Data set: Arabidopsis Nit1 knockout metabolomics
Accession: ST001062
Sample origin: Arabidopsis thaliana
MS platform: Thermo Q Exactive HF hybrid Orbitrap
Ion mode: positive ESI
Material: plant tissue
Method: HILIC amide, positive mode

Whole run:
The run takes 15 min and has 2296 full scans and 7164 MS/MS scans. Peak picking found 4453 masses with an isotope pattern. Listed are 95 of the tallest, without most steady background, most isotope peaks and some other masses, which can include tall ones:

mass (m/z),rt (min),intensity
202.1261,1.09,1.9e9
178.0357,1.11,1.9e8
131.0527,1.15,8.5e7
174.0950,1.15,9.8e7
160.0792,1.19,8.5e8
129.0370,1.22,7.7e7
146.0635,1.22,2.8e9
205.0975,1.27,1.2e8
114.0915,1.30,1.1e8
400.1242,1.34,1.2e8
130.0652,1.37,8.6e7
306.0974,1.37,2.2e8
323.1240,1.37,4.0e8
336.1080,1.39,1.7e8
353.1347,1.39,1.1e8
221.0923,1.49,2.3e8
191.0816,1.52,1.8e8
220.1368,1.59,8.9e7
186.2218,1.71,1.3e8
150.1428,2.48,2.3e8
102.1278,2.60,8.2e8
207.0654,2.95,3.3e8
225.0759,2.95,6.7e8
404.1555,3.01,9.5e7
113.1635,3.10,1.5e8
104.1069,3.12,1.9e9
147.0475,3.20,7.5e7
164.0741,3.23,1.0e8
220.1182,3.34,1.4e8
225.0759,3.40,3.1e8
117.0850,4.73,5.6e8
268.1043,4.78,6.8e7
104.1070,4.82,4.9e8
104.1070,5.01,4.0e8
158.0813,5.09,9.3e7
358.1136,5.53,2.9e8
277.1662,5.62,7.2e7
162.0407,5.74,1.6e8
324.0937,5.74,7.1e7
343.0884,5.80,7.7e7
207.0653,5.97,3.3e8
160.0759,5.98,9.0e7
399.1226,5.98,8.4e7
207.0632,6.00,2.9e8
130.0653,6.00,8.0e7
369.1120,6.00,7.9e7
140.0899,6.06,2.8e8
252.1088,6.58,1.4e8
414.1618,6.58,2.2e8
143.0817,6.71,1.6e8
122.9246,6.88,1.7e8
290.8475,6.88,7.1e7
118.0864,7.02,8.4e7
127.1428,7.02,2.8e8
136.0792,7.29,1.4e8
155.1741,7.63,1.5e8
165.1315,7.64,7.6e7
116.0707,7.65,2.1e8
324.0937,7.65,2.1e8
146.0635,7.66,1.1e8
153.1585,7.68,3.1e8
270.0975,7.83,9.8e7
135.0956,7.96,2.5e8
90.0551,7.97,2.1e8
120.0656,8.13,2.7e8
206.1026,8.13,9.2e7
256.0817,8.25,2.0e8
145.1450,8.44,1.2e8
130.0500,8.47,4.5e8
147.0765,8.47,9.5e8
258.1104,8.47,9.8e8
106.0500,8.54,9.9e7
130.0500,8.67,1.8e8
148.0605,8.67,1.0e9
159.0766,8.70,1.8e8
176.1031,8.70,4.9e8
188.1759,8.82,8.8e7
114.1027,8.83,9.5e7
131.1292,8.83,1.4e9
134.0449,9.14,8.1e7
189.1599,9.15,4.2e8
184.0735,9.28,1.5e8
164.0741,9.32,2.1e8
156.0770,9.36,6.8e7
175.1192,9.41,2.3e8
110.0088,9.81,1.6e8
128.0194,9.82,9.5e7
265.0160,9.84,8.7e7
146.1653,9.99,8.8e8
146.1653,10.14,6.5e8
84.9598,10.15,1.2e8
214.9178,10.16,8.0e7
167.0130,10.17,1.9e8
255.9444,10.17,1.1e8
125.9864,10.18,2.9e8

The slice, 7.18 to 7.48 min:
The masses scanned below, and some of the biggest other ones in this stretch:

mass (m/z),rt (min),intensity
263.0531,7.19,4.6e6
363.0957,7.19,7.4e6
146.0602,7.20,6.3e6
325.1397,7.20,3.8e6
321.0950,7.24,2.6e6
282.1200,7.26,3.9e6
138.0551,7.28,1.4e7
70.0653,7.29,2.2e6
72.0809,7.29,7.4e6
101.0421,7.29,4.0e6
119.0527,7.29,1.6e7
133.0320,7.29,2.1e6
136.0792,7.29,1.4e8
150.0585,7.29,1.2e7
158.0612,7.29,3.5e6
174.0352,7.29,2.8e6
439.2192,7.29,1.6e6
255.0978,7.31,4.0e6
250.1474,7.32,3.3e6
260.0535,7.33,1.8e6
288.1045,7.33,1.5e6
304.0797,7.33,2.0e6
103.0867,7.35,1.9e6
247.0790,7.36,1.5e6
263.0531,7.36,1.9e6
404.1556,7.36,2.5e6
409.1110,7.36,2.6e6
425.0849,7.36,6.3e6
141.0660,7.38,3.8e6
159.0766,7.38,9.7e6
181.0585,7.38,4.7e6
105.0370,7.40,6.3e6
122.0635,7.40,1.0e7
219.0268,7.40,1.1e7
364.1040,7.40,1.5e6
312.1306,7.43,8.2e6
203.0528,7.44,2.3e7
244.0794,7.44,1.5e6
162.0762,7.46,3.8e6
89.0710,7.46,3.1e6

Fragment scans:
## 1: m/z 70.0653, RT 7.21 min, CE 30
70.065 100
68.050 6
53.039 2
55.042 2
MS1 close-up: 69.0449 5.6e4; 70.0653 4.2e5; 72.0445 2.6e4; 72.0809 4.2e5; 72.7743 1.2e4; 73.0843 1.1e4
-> The ion is C4H8N+.

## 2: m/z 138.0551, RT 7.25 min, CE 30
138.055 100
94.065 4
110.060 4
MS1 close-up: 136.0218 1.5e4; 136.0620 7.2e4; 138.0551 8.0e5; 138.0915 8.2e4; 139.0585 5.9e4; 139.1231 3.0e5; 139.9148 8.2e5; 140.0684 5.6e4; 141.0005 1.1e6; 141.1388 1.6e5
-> The ion is C7H8NO2+. This scan alone may not settle the call. (p = 0.97).
Annotated peaks:
138.055 C7H8NO2+ precursor
110.060 C6H8NO+ (loss of CO)
94.065 C6H8N+ (loss of CO2)

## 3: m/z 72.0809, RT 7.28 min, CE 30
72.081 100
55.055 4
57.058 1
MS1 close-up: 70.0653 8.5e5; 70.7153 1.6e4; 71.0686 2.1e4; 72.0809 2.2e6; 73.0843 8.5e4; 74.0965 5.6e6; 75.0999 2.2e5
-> The ion is C4H10N+. (p = 1.00).
Annotated peaks:
72.081 C4H10N+ precursor
55.055 C4H7+ (loss of NH3)

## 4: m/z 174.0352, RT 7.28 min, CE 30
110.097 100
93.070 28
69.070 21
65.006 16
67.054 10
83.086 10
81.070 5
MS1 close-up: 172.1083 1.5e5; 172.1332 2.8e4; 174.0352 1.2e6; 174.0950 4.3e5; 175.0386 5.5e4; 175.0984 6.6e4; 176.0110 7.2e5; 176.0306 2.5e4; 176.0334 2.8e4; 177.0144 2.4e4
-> The ion is C5H13KNOS+. This ion alone may not settle the call.

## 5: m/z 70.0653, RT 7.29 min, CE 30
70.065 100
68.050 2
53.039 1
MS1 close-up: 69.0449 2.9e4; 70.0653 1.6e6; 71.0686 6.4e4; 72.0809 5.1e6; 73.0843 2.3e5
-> The ion is C4H8N+.

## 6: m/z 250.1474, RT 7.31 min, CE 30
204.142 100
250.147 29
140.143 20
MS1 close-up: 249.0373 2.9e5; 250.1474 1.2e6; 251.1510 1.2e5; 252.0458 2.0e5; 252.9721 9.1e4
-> Tentatively (9-amino-9-carboxynonyl)-methyl-oxidosulfanium, C[S+]([O-])CCCCCCCCC(N)C(=O)O (C11H23NO3S, [M+H]+). (p = 0.51). Class: Carboxylic acids and derivatives.
Candidates for C11H23NO3S [M+H]+, with the chance of each:
(9-amino-9-carboxynonyl)-methyl-oxidosulfanium, C[S+]([O-])CCCCCCCCC(N)C(=O)O (0.51)
N-hydroxyhexahomomethionine, CSCCCCCCCCC(NO)C(=O)O (0.03)
not listed (0.46)
Annotated peaks:
250.147 C11H24NO3S+ precursor
204.142 C10H22NOS+ (loss of CH2O2)
140.143 C9H18N+ (loss of C2H6O3S)

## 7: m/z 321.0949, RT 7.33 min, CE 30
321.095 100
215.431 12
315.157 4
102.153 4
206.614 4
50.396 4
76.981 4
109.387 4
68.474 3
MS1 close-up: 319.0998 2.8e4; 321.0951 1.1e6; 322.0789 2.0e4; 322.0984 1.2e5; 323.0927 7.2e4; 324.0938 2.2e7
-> The ion is C11H22KO8+. This ion alone may not settle the call.

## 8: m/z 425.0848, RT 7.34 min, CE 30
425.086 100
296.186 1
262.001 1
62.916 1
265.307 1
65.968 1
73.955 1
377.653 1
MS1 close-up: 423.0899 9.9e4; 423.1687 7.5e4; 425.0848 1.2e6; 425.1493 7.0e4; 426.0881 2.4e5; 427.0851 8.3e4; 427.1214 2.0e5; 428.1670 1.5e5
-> The ion is C17H22KO10+. This ion alone may not settle the call.

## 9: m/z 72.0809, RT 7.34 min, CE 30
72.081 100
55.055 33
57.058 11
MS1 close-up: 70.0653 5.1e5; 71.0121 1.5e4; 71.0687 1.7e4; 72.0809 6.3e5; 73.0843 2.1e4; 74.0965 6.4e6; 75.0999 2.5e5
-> Likely formula C4H9N ([M+H]+, ion C4H10N+). (p = 0.92).
Candidates, with the chance of each:
Pyrrolidine, C1CCNC1 as [M+H]+ (0.25)
1-amino-2-methylpropan-2-ol, CC(C)(O)CN as [M+H-H2O]+ (0.05)
not listed (0.70)
Annotated peaks:
72.081 C4H10N+ precursor
55.055 C4H7+ (loss of NH3)

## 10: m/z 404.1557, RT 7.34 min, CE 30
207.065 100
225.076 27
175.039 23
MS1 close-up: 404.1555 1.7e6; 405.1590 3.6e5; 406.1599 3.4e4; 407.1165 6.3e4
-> [M+NH4]+ of C17H22O10; a weak lead is Sinapic acid O-glucoside, COc1cc(C=CC(=O)O)cc(OC)c1OC1OC(CO)C(O)C(O)C1O or something close to it. (p = 0.52). Class: Organooxygen compounds.
Candidates for C17H22O10 [M+NH4]+, with the chance of each:
Sinapic acid O-glucoside, COc1cc(C=CC(=O)O)cc(OC)c1OC1OC(CO)C(O)C(O)C1O (0.26)
Sinapoylhexoside, COc1cc(C=CC(=O)OC2OC(CO)C(O)C(O)C2O)cc(OC)c1O (0.26)
not listed (0.48)
Annotated peaks:
225.076 C11H13O5+ (loss of C6H13NO5)
207.065 C11H11O4+ (loss of C6H15NO6)
175.039 C10H7O3+

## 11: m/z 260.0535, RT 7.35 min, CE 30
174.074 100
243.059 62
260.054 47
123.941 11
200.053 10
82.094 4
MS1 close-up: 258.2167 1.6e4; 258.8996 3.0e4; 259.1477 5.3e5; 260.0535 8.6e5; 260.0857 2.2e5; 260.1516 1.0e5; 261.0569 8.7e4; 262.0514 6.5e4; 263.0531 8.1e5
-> Ion formula probably C6H15NO8P+. This scan alone may not settle the call.

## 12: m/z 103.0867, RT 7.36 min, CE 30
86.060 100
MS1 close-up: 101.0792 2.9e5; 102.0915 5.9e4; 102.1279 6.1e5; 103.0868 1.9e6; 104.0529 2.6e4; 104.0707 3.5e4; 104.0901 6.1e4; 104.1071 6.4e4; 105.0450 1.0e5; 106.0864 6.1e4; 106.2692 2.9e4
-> Likely Gabamide, NCCCC(N)=O (C4H10N2O, [M+H]+). (p = 0.79).
Candidates for C4H10N2O [M+H]+, with the chance of each:
Gabamide, NCCCC(N)=O (0.79)
not listed (0.21)
Annotated peaks:
86.060 C4H8NO+ (loss of NH3)

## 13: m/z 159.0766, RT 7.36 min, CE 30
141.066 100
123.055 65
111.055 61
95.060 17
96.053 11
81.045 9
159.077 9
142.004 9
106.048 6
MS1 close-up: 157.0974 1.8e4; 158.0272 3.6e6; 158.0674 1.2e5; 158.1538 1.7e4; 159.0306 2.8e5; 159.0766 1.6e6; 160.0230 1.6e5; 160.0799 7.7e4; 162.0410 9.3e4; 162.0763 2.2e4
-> Likely 1-(1H-imidazol-4-yl)propane-1,2,3-triol, OCC(O)C(O)c1c[nH]cn1 (C6H10N2O3, [M+H]+). (p = 0.75). Class: Azoles.
Candidates for C6H10N2O3 [M+H]+, with the chance of each:
1-(1H-imidazol-4-yl)propane-1,2,3-triol, OCC(O)C(O)c1c[nH]cn1 (0.75)
not listed (0.25)
Annotated peaks:
159.077 C6H11N2O3+ precursor
141.066 C6H9N2O2+ (loss of H2O)
123.055 C6H7N2O+ (loss of 2 H2O)
111.055 C5H7N2O+ (loss of CH4O2)
95.060 C5H7N2+ (loss of CH2O2 + H2O)
81.045 C4H5N2+ (loss of C2H6O3)

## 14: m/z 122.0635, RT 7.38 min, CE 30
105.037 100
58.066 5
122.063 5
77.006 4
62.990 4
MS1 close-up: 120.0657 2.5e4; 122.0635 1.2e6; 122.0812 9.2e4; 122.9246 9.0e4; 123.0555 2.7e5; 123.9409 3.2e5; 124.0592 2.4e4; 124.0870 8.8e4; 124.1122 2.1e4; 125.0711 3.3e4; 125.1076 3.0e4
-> The ion is C4H12NOS+. (p = 1.00).
Annotated peaks:
122.063 C4H12NOS+ precursor
105.037 C4H9OS+ (loss of NH3)
77.006 C2H5OS+ (loss of C2H7N)
62.990 CH3OS+ (loss of C3H9N)
58.066 C3H8N+ (loss of CH4OS)

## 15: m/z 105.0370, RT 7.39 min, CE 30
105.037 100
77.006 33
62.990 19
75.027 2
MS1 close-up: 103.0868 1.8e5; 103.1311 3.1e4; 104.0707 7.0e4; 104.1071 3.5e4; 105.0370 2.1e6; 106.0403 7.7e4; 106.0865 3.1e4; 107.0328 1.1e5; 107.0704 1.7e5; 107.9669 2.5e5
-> Elutes with scan 14, which has this ion among its fragments, so it may be a piece broken off in the ion source. From this scan alone: The ion is C4H9OS+. (p = 1.00).
Annotated peaks:
105.037 C4H9OS+ precursor
77.006 C2H5OS+ (loss of C2H4)
75.027 C3H7S+ (loss of CH2O)
62.990 CH3OS+ (loss of C3H6)

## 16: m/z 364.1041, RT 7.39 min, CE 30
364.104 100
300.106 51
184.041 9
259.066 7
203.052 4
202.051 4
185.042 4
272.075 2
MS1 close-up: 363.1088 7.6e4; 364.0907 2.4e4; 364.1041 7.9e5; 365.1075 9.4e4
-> Likely formula C12H23NO8S ([M+Na]+, ion C12H23NNaO8S+). (p = 0.83).
Candidates for C12H23NO8S [M+Na]+, with the chance of each:
C[S+]([O-])CCCC(N)C(=O)OC1OC(CO)C(O)C(O)C1O (in silico) (0.15)
not listed (0.85)
Annotated peaks:
364.104 C12H23NNaO8S+ precursor
300.106 C11H19NNaO7+ (loss of CH4OS)
272.075 C9H15NNaO7+ (loss of C3H8OS)
203.052 C6H12NaO6+ (loss of C6H11NO2S)
202.051 C6H13NNaO3S+ (loss of C6H10O5)
184.041 C6H11NNaO2S+ (loss of C6H12O6)

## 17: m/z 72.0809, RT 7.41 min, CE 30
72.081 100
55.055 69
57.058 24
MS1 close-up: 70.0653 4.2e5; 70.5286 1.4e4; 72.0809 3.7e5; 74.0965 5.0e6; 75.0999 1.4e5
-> Likely formula C4H9N ([M+H]+, ion C4H10N+). (p = 0.92).
Candidates, with the chance of each:
Pyrrolidine, C1CCNC1 as [M+H]+ (0.25)
1-amino-2-methylpropan-2-ol, CC(C)(O)CN as [M+H-H2O]+ (0.05)
not listed (0.70)
Annotated peaks:
72.081 C4H10N+ precursor
55.055 C4H7+ (loss of NH3)

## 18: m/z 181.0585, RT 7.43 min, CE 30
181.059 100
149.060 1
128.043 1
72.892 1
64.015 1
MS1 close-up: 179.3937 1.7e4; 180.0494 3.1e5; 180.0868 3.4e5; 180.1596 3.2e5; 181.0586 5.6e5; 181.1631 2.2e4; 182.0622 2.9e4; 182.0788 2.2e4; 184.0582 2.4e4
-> Comes out with scan 13, and together they fit one molecule, C6H10N2O3, as [M+H]+ there and [M+Na]+ here. So this ion is probably C6H10N2NaO3+.

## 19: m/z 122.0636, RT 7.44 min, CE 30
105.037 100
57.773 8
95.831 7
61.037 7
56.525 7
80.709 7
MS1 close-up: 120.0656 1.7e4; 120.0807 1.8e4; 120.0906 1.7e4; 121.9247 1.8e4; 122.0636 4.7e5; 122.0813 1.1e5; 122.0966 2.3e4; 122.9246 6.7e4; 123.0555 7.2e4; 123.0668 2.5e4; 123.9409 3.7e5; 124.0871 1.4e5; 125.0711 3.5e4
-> The ion is C4H12NOS+. This scan alone may not settle the call. (p = 0.96).
Annotated peaks:
105.037 C4H9OS+ (loss of NH3)

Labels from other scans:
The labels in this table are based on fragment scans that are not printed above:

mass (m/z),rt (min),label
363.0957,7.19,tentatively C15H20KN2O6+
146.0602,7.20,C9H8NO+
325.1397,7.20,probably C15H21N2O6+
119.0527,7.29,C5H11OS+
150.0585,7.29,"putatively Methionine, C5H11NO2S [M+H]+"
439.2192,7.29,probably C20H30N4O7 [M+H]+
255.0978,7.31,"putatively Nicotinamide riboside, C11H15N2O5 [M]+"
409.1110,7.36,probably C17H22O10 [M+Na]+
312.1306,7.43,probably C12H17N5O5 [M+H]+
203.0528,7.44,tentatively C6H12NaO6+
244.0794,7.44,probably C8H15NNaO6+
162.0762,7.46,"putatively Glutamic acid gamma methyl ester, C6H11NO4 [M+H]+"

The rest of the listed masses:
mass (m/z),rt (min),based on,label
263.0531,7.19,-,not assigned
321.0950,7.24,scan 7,probably C11H22KO8+
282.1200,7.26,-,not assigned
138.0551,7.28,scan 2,probably C7H8NO2+
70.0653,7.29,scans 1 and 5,probably C4H8N+
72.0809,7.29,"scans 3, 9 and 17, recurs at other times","probably C4H9N [M+H]+ (perhaps background, or a peak's tail)"
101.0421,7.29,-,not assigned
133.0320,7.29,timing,probably [M+H-NH3]+ of the molecule that gives 150.0585 (putatively Methionine)
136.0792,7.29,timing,probably [M+H]+ of the molecule that gives 174.0352 (C5H13NOS)
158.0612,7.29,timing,probably [M+Na]+ of the molecule that gives 174.0352 (C5H13NOS)
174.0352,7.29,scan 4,"probably C5H13KNOS+, which with 136.0792 and 158.0612 fits [M+K]+ of C5H13NOS"
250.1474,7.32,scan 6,"tentatively (9-amino-9-carboxynonyl)-methyl-oxidosulfanium, C11H23NO3S [M+H]+"
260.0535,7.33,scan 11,tentatively C6H15NO8P+
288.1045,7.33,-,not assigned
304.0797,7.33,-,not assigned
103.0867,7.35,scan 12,"likely Gabamide, C4H10N2O [M+H]+"
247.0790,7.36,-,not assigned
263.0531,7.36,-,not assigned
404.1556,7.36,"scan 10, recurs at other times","tentatively Sinapic acid O-glucoside or an isomer, C17H22O10 [M+NH4]+ (perhaps background, or a peak's tail)"
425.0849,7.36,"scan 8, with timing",probably [M+K]+ of the molecule that gives 409.1110 (C17H22O10)
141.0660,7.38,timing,"probably [M+H-H2O]+ of the molecule that gives 159.0766 (likely 1-(1H-imidazol-4-yl)propane-1,2,3-triol)"
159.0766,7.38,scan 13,"likely 1-(1H-imidazol-4-yl)propane-1,2,3-triol, C6H10N2O3 [M+H]+"
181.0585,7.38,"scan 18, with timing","probably [M+Na]+ of the molecule that gives 159.0766 (likely 1-(1H-imidazol-4-yl)propane-1,2,3-triol)"
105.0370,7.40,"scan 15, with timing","C4H9OS+, probably an in-source fragment of the molecule that gives 122.0635 (C4H12NOS+)"
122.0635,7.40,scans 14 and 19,C4H12NOS+
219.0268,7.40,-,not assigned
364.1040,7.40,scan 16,probably C12H23NO8S [M+Na]+
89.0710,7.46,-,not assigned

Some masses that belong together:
- At 7.29 min, 2 masses probably come from one molecule, putatively Methionine (C5H11NO2S): 150.0585 [M+H]+ and 133.0320 [M+H-NH3]+.
- At 7.29 min, 3 masses probably come from one molecule, C5H13NOS: 174.0352 [M+K]+, 136.0792 [M+H]+ and 158.0612 [M+Na]+.
- At 7.36 min, 2 masses probably come from one molecule, C17H22O10: 409.1110 [M+Na]+ and 425.0849 [M+K]+.
- At 7.38 min, 3 masses probably come from one molecule, likely 1-(1H-imidazol-4-yl)propane-1,2,3-triol (C6H10N2O3): 159.0766 [M+H]+, 181.0585 [M+Na]+ and 141.0660 [M+H-H2O]+.